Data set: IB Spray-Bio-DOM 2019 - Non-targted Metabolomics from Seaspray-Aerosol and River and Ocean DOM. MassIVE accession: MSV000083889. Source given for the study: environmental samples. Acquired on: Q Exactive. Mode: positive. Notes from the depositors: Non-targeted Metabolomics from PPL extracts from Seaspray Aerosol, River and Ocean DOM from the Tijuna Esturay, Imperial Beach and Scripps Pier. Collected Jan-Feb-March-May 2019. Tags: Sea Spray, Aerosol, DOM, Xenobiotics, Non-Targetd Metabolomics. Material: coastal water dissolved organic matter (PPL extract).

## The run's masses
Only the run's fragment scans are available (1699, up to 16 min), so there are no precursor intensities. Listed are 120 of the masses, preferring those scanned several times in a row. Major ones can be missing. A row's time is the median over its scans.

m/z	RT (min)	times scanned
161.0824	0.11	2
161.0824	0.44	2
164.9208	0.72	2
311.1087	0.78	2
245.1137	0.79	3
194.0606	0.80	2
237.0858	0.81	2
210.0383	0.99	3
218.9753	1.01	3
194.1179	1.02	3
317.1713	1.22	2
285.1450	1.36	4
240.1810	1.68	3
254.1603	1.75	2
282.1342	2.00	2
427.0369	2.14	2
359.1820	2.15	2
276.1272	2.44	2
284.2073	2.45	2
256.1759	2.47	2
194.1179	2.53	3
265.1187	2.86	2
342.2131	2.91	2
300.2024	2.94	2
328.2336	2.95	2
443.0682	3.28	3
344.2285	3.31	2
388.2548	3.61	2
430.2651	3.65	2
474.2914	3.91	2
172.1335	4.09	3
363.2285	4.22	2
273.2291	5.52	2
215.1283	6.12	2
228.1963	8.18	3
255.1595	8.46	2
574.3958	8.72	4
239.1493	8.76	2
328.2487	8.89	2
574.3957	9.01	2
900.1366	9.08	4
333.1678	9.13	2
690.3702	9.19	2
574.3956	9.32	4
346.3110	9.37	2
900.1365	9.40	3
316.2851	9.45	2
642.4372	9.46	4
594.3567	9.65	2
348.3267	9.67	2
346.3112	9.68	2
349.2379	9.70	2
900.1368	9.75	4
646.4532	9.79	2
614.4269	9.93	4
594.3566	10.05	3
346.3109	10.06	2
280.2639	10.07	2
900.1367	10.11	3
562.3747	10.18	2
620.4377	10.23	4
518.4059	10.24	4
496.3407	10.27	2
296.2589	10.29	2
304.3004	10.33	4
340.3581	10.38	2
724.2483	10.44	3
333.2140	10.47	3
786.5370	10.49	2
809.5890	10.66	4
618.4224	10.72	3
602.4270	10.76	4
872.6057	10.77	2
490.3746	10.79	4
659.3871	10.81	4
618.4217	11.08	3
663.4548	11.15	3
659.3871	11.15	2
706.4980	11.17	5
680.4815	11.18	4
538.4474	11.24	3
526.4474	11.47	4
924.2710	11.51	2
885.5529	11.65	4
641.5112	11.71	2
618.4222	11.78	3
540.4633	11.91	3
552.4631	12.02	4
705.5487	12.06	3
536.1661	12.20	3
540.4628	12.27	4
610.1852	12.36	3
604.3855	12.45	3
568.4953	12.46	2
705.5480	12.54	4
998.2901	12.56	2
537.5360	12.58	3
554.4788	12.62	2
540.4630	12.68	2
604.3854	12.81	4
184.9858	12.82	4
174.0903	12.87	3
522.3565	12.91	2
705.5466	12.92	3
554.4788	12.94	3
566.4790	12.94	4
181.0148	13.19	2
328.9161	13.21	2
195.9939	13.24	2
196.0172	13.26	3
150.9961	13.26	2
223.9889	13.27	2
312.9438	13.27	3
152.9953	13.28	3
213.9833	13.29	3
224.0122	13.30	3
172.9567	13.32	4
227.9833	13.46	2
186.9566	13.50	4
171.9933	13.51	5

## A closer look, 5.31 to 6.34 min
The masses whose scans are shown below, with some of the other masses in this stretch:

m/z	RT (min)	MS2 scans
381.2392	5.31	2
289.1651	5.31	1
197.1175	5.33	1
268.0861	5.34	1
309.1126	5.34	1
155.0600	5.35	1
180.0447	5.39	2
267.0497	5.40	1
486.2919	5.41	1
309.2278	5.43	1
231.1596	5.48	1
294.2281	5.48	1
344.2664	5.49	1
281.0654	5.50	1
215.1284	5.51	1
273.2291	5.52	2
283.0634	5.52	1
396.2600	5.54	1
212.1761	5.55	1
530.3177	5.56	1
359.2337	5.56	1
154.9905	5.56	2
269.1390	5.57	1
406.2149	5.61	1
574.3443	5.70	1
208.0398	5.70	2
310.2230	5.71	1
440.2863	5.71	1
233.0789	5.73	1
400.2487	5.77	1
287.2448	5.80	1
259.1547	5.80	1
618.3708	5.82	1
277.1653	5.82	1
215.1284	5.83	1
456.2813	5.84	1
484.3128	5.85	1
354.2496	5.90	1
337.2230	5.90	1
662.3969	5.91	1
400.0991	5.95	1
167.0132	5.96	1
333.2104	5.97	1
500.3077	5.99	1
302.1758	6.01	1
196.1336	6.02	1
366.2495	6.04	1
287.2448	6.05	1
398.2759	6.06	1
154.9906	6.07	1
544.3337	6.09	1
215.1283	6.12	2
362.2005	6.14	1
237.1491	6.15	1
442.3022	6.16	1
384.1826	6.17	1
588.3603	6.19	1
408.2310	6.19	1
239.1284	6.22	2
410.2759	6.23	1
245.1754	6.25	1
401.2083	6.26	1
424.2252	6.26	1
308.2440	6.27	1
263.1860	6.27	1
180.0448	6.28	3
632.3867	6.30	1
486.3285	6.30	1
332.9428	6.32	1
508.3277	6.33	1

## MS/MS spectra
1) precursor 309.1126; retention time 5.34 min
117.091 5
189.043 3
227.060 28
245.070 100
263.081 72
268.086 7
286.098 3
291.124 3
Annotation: Ion formula probably C19H17O4+. This spectrum alone may not be enough to confirm it. Some main peaks are unassigned, so the spectrum may be mixed.

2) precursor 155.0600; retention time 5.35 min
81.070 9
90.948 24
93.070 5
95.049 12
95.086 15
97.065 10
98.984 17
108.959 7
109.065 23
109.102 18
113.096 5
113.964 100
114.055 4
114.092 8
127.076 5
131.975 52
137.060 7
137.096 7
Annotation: Fragments with one fitting formula: 109.065 C7H9O+, 81.070 C6H9+.

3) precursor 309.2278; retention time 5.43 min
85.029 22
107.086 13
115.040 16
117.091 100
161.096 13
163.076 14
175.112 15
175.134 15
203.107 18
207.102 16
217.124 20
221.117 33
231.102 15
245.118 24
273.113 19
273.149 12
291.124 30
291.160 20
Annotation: C15H33O6+; most likely C15H32O6 as [M+H]+. No structure assigned.

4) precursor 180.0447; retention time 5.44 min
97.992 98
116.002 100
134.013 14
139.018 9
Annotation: Probably not a sample metabolite as such: calcium adduct ion, CaC6H10N3O+. (p = 0.79)

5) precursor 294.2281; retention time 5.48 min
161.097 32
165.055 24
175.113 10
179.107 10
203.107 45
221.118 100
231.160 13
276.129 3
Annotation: Ion formula probably C14H32NO5+. This ion alone may not settle the call. Some main peaks are unassigned, so the spectrum may be mixed.

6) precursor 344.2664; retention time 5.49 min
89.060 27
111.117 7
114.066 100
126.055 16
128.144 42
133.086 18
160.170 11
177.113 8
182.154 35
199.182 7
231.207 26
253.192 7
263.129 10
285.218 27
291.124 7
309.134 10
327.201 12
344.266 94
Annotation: Fragments with one fitting formula: 160.170 C9H22NO+, 133.086 C6H13O3+, 128.144 C8H18N+, 126.055 C6H8NO2+, 114.066 C4H8N3O+, 111.117 C8H15+, 89.060 C4H9O2+. Commonly read as 133.086 (polyethylene glycol unit), 89.060 (polyethylene glycol unit), though other structures fit.

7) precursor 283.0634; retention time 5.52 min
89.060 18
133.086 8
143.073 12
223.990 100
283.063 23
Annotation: Neutral losses: C3H9N to 223.990. Fragments with one fitting formula: 89.060 C4H9O2+. Commonly read as 89.060 (polyethylene glycol unit), though other structures fit. Formula candidates: C16H12ClN2O+ 0.34.

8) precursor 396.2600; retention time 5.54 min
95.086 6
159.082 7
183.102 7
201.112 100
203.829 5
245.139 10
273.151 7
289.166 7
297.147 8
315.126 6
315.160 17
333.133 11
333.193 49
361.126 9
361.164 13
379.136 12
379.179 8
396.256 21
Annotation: Ion formula probably C18H38NO8+. This ion alone may not settle the call.

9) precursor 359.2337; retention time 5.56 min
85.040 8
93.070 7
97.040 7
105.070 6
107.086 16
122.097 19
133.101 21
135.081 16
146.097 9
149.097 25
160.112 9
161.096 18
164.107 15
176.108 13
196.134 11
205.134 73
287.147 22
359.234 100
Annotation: C21H31N2O3+; most likely C21H30N2O3 as [M+H]+. No structure assigned. (p = 0.81).
Annotated peaks: 85.040 = C3H5N2O+ | 93.070 = C7H9+ | 97.040 = C4H5N2O+ | 105.070 = C8H9+ | 107.086 = C8H11+ | 122.097 = C8H12N+ | 133.101 = C10H13+ | 135.081 = C9H11O+ | 146.097 = C10H12N+ | 149.097 = C10H13O+ | 160.112 = C11H14N+ loss of C10H17NO3 | 161.096 = C11H13O+ loss of C10H18N2O2 | 164.107 = C10H14NO+ loss of C11H17NO2 | 176.108 = C11H14NO+ loss of C10H17NO2 | 196.134 = C11H18NO2+ loss of C10H13NO | 205.134 = C12H17N2O+ loss of C9H14O2 | 359.234 = precursor

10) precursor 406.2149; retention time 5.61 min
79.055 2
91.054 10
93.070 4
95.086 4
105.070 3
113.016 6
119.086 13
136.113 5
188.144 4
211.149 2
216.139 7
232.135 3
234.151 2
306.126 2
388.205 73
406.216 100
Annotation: C23H33ClNO3+; most likely C23H32ClNO3 as [M+H]+. No structure assigned. (p = 0.90).
Possible structures for C23H32ClNO3 [M+H]+ (probability): halichlorine, CC1C=CC(O)C=C(Cl)CCOC(=O)C2=CCC3CCCC4(CCCC14)N3C2, p=19% | not listed, p=81%
Annotated peaks: 91.054 = C7H7+ | 93.070 = C7H9+ | 95.086 = C7H11+ | 105.070 = C8H9+ | 113.016 = C6H6Cl+ | 119.086 = C9H11+ | 136.113 = C9H14N+ | 188.144 = C13H18N+ | 216.139 = C14H18NO+ loss of C9H15ClO2 | 388.205 = C23H31ClNO2+ loss of H2O | 406.216 = precursor

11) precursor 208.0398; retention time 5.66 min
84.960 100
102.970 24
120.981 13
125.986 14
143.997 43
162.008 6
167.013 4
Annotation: Probably not a sample metabolite as such: calcium adduct ion, CaC7H10N3O2+. (p = 0.80)

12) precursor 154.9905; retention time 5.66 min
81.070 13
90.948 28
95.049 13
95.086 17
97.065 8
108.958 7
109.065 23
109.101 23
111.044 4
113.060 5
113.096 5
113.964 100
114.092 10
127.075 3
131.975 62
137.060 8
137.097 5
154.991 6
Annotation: Probably not a sample metabolite as such: iron adduct ion, FeC4H7N2O+. (p = 0.92)

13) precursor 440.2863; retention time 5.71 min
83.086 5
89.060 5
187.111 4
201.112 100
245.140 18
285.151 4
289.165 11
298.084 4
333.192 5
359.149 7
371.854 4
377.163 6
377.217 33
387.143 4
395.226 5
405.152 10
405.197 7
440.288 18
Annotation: C20H42NO9+; most likely C20H38O9 as [M+NH4]+. No structure assigned. (p = 0.70).
Possible structures for C20H38O9 [M+NH4]+ (probability): CCOCCOCCOCCOCCOCCOC(=O)CCCCCCC(=O)O (in silico), p=12% | CCOCCOCCOC(=O)CCCCCCC(=O)OCCOCCOCCO (in silico), p=5% | not listed, p=83%
Annotated peaks: 83.086 = C6H11+ | 89.060 = C4H9O2+ | 187.111 = C13H15O+ | 201.112 = C10H17O4+ | 377.217 = C18H33O8+ | 440.288 = precursor

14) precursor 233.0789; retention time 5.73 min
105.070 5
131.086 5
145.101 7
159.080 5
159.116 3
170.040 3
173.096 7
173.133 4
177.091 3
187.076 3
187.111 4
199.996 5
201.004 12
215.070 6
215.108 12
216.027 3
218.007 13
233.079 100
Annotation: Ion formula probably C11H14NaO4+.

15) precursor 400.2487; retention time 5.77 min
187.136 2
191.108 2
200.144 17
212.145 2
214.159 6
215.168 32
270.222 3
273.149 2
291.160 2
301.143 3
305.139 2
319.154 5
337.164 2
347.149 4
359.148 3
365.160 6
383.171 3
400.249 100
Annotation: Ion formula probably C24H34NO4+. (p = 0.90).
Annotated peaks: 191.108 = C12H15O2+ | 200.144 = C14H18N+ | 214.159 = C15H20N+ loss of C9H14O4 | 215.168 = C15H21N+• | 270.222 = C19H28N+ loss of C5H6O4 | 273.149 = C17H21O3+ loss of C7H13NO | 291.160 = C17H23O4+ loss of C7H11N | 301.143 = C18H21O4+ loss of C6H13N | 400.249 = precursor

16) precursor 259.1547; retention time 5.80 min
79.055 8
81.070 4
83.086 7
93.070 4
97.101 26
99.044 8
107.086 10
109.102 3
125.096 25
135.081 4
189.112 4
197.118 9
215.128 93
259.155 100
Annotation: Tentatively 1,4,7-trioxacyclohexadecane-8,16-dione, O=C1CCCCCCCC(=O)OCCOCCO1 or a related isomer (C13H22O5, [M+H]+). (p = 0.51).
Possible structures (probability): 1,4,7-trioxacyclohexadecane-8,16-dione, O=C1CCCCCCCC(=O)OCCOCCO1 as [M+H]+, p=39% | 9-[2-(2-hydroxyethoxy)ethoxy]-9-oxononanoic acid, O=C(O)CCCCCCCC(=O)OCCOCCO as [M+H-H2O]+, p=5% | bis(2-hydroxyethyl) nonanedioate, O=C(CCCCCCCC(=O)OCCO)OCCO as [M+H-H2O]+, p=4% | not listed, p=52%
Annotated peaks: 79.055 = C6H7+ loss of C7H16O5 | 81.070 = C6H9+ loss of C7H14O5 | 83.086 = C6H11+ loss of C7H12O5 | 97.101 = C7H13+ loss of C6H10O5 | 99.044 = C5H7O2+ loss of C8H16O3 | 107.086 = C8H11+ loss of C5H12O5 | 125.096 = C8H13O+ loss of C5H10O4 | 197.118 = C11H17O3+ loss of C2H6O2 | 215.128 = C11H19O4+ loss of C2H4O | 259.155 = precursor

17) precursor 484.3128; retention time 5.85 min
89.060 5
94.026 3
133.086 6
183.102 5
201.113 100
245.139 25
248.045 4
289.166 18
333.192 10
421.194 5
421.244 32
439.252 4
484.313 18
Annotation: Ion formula probably C22H46NO10+. (p = 0.65).
Annotated peaks: 89.060 = C4H9O2+ | 133.086 = C6H13O3+ | 183.102 = C10H15O3+ | 201.113 = C10H17O4+ | 245.139 = C12H21O5+ | 421.244 = C20H37O9+ | 484.313 = precursor

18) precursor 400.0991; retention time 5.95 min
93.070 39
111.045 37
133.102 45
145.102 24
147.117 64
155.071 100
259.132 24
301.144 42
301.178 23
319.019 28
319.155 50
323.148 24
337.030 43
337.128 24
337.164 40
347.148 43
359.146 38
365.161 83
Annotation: Fragments with one fitting formula: 155.071 C8H11O3+, 147.117 C11H15+, 145.102 C11H13+, 133.102 C10H13+, 111.045 C6H7O2+, 93.070 C7H9+.

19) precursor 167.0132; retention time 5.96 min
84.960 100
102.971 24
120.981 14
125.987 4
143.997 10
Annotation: Reads as inorganic or metal-containing ion. (p = 0.80)

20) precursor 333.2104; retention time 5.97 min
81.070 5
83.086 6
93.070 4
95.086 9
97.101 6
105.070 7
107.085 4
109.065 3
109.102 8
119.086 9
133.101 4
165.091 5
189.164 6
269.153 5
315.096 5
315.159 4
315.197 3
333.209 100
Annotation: Formula candidates: C17H33O4S+ 0.77. The first would be C17H32O4S as [M+H]+. Assuming C17H33O4S+: fragment formulas: 189.164 C14H21+, 165.091 C10H13O2+, 133.101 C10H13+, 119.086 C9H11+, 109.102 C8H13+, 109.065 C7H9O+, 107.085 C8H11+, 105.070 C8H9+, 97.101 C7H13+, 95.086 C7H11+, 93.070 C7H9+, 83.086 C6H11+, 81.070 C6H9+.

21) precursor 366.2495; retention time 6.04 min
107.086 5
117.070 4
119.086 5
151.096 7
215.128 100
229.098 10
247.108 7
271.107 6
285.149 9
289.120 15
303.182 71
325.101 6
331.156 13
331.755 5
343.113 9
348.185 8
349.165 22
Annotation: Ion formula probably C17H36NO7+. This ion alone may not settle the call. Some main peaks are unassigned, so the spectrum may be mixed.

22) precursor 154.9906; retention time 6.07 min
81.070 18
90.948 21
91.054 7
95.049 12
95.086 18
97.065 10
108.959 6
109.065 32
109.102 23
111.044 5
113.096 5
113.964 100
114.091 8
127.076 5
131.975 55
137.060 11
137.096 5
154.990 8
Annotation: Probably not a sample metabolite as such: iron adduct ion, FeC4H7N2O+. (p = 0.92)

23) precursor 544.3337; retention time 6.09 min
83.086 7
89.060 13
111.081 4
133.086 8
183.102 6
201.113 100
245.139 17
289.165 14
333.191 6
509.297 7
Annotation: [M+NH4]+ of C24H46O12; best candidate, uncertain: O=C(CCCCCCC(=O)OCCOCCOCCOCCO)OCCOCCOCCOCCO. (p = 0.62). Likely class: Fatty Acyls.
Possible structures for C24H46O12 [M+NH4]+ (probability): O=C(CCCCCCC(=O)OCCOCCOCCOCCO)OCCOCCOCCOCCO, p=62% | not listed, p=38%
Annotated peaks: 83.086 = C6H11+ | 89.060 = C4H9O2+ | 133.086 = C6H13O3+ | 183.102 = C10H15O3+ | 201.113 = C10H17O4+ | 245.139 = C12H21O5+ | 289.165 = C14H25O6+ | 509.297 = C24H45O11+ loss of H2O + NH3

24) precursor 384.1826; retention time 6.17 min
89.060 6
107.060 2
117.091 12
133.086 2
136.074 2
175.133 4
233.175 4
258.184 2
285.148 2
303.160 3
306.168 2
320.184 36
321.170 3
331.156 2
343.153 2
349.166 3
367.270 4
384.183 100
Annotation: Fragments with one fitting formula: 133.086 C6H13O3+, 117.091 C6H13O2+, 89.060 C4H9O2+. Commonly read as 89.060 (polyethylene glycol unit), though other structures fit.

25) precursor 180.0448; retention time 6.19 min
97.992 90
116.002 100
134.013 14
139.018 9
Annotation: Probably not a sample metabolite as such: calcium adduct ion, CaC6H10N3O+. (p = 0.90)

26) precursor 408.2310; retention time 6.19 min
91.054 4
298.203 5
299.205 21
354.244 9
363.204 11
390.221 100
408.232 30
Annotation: Ion formula probably C23H35ClNO3+. (p = 0.64).
Possible structures for C23H34ClNO3 [M+H]+ (probability): Pinnarine, CC1=CCC2CCCC3(CCCC3C(C)C=CC(O)C=C(Cl)CCOC1=O)N2, p=20% | CC1C=CC(O)C=C(Cl)CCOC(=O)C2CCC3CCCC4(CCCC14)N3C2, p=11% | CCCCCC(O)c1ccc(N2CCC(Cl)C2CC=CCCCC(=O)O)cc1, p=9% | not listed, p=60%
Annotated peaks: 354.244 = C23H32NO2+ | 390.221 = C23H33ClNO2+ loss of H2O | 408.232 = precursor

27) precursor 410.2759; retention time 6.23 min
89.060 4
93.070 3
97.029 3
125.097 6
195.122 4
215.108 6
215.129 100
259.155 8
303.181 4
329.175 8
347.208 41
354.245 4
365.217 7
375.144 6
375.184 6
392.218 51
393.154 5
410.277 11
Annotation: C19H40NO8+; most likely C19H36O8 as [M+NH4]+. No structure assigned. (p = 0.83).
Annotated peaks: 125.097 = C8H13O+ | 195.122 = C8H19O5+ | 215.129 = C11H19O4+ | 410.277 = precursor

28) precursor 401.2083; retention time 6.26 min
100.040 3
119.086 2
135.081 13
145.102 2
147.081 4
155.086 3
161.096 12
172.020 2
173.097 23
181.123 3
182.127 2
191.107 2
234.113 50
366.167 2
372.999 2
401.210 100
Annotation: C22H29N2O5+; most likely C22H28N2O5 as [M+H]+. No structure assigned. (p = 0.87).
Possible structures for C22H28N2O5 [M+H]+ (probability): CC(Cc1ccc(OCC2CNC(=O)O2)cc1)NCC(O)COc1ccccc1 (in silico), p=20% | not listed, p=80%
Annotated peaks: 100.040 = C4H6NO2+ | 135.081 = C9H11O+ | 147.081 = C10H11O+ | 155.086 = C12H11+ | 161.096 = C11H13O+ | 173.097 = C12H13O+ | 181.123 = C11H17O2+ | 191.107 = C12H15O2+ | 234.113 = C13H16NO3+ loss of C9H13NO2 | 401.210 = precursor

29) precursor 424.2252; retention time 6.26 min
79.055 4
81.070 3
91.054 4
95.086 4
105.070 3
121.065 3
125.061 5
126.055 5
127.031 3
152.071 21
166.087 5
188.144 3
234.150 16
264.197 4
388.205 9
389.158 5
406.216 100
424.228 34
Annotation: C23H35ClNO4+; most likely C23H34ClNO4 as [M+H]+. No structure assigned. (p = 0.89).
Annotated peaks: 79.055 = C6H7+ | 91.054 = C7H7+ | 95.086 = C7H11+ | 125.061 = C7H9O2+ | 126.055 = C6H8NO2+ | 152.071 = C8H10NO2+ | 166.087 = C9H12NO2+ | 234.150 = C14H20NO2+ loss of C9H15ClO2 | 388.205 = C23H31ClNO2+ loss of 2 H2O | 406.216 = C23H33ClNO3+ loss of H2O | 424.228 = precursor

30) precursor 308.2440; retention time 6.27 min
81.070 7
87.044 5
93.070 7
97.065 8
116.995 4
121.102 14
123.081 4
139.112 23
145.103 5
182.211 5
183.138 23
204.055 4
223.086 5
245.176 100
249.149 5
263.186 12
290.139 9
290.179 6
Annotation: C15H34NO5+; most likely C15H30O5 as [M+NH4]+. No structure assigned. (p = 0.78).
Annotated peaks: 81.070 = C6H9+ | 87.044 = C4H7O2+ | 93.070 = C7H9+ | 97.065 = C6H9O+ | 121.102 = C9H13+ | 123.081 = C8H11O+ | 139.112 = C9H15O+ | 245.176 = C13H25O4+ | 263.186 = C13H27O5+ loss of C2H7N

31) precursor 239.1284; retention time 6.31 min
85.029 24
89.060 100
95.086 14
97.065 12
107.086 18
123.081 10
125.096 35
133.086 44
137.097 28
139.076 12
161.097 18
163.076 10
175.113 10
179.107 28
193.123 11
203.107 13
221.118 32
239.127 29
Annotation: C13H19O4+; most likely C13H18O4 as [M+H]+. No structure assigned. This scan alone may not settle the call. (p = 0.86).
Annotated peaks: 85.029 = C4H5O2+ loss of C9H14O2 | 89.060 = C4H9O2+ loss of C9H10O2 | 95.086 = C7H11+ loss of C6H8O4 | 97.065 = C6H9O+ loss of C7H10O3 | 107.086 = C8H11+ loss of C5H8O4 | 123.081 = C8H11O+ loss of C5H8O3 | 125.096 = C8H13O+ loss of C5H6O3 | 133.086 = C6H13O3+ loss of C7H6O | 137.097 = C9H13O+ loss of C4H6O3 | 139.076 = C8H11O2+ loss of C5H8O2 | 161.097 = C11H13O+ loss of C2H6O3 | 163.076 = C10H11O2+ loss of C3H8O2 | 175.113 = C12H15O+ loss of CH2O2 + H2O | 179.107 = C11H15O2+ loss of C2H4O2 | 193.123 = C12H17O2+ loss of CH2O2 | 203.107 = C13H15O2+ loss of 2 H2O | 221.118 = C13H17O3+ loss of H2O | 239.127 = precursor

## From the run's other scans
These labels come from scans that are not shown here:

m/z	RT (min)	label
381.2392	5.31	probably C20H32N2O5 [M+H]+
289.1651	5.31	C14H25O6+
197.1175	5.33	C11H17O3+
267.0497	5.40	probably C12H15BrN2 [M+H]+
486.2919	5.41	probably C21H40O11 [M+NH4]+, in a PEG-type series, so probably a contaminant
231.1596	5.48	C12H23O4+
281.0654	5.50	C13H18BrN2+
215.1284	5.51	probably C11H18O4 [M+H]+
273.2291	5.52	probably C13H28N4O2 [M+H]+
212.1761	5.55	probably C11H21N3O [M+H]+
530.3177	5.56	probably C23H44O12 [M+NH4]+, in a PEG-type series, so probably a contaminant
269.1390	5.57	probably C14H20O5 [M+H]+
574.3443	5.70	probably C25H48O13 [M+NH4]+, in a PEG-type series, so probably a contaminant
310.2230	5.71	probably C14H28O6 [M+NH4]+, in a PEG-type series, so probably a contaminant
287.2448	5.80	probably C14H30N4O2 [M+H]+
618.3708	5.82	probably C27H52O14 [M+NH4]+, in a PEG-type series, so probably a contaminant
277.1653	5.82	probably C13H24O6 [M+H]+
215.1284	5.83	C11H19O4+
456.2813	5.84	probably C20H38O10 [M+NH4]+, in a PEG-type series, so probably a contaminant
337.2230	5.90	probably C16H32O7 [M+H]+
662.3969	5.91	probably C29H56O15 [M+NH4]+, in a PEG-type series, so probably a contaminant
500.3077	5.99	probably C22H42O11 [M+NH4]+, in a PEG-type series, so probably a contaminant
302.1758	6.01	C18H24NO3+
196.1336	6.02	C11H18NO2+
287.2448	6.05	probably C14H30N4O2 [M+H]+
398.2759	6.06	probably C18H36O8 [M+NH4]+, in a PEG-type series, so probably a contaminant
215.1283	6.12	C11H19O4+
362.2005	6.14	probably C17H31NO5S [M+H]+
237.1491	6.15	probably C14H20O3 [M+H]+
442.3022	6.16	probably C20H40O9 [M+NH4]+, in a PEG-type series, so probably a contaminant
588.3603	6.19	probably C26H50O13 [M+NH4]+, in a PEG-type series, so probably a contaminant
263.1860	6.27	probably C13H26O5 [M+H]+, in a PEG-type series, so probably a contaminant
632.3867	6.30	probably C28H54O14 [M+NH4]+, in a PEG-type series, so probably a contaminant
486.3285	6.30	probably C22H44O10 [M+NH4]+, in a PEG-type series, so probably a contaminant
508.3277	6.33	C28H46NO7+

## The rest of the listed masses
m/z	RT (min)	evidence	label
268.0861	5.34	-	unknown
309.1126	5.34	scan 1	tentatively C19H17O4+ (the spectrum may be mixed)
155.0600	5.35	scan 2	unknown
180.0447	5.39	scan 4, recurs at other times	probably a calcium adduct ion (perhaps background, or a peak's tail)
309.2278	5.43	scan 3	probably C15H32O6 [M+H]+
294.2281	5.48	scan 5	tentatively C14H32NO5+ (the spectrum may be mixed)
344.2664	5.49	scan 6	unknown
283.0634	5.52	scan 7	unknown
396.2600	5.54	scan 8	tentatively C18H38NO8+
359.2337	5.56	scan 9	probably C21H30N2O3 [M+H]+
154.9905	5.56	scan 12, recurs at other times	probably an iron adduct ion (perhaps background, or a peak's tail)
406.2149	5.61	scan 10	probably C23H32ClNO3 [M+H]+
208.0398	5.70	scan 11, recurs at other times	probably a calcium adduct ion (perhaps background, or a peak's tail)
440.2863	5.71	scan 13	probably C20H38O9 [M+NH4]+
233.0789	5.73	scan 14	tentatively C11H14NaO4+
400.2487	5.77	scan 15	tentatively C24H34NO4+
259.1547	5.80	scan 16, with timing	tentatively 1,4,7-trioxacyclohexadecane-8,16-dione or an isomer, C13H22O5 [M+H]+, usually a lab contaminant, though it may just be [M+H-H2O]+ of the molecule that gives 277.1653 (C13H24O6)
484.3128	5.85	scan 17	tentatively C22H46NO10+
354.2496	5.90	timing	probably [M+NH4]+ of the molecule that gives 337.2230 (C16H32O7)
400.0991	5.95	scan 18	unknown
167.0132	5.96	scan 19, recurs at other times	probably an inorganic or metal-containing ion (perhaps background, or a peak's tail)
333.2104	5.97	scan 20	unknown
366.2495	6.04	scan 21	tentatively C17H36NO7+ (the spectrum may be mixed), in a PEG-type series, so probably a contaminant
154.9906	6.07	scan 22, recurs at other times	probably an iron adduct ion (perhaps background, or a peak's tail)
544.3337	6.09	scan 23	tentatively O=C(CCCCCCC(=O)OCCOCCOCCOCCO)OCCOCCOCCOCCO, C24H46O12 [M+NH4]+, usually a lab contaminant
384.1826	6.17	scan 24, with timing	probably [M+Na]+ of the molecule that gives 362.2005 (C17H31NO5S)
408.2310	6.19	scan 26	tentatively C23H35ClNO3+
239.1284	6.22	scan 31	probably C13H18O4 [M+H]+
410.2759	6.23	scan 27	probably C19H36O8 [M+NH4]+, in a PEG-type series, so probably a contaminant
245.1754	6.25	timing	probably [M+H-H2O]+ of the molecule that gives 263.1860 (C13H26O5), in a PEG-type series, so probably a contaminant
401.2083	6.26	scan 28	probably C22H28N2O5 [M+H]+
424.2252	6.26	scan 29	probably C23H34ClNO4 [M+H]+
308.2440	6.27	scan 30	probably C15H30O5 [M+NH4]+, in a PEG-type series, so probably a contaminant
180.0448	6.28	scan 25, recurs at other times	probably a calcium adduct ion (perhaps background, or a peak's tail)
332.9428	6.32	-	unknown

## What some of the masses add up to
- At 5.90 min, 2 masses probably come from one molecule, C16H32O7: 337.2230 [M+H]+ and 354.2496 [M+NH4]+.
- At 6.14 min, 2 masses probably come from one molecule, C17H31NO5S: 362.2005 [M+H]+ and 384.1826 [M+Na]+.
- At 6.27 min, 2 masses probably come from one molecule, C13H26O5, in a PEG-type series, so probably a contaminant: 263.1860 [M+H]+ and 245.1754 [M+H-H2O]+.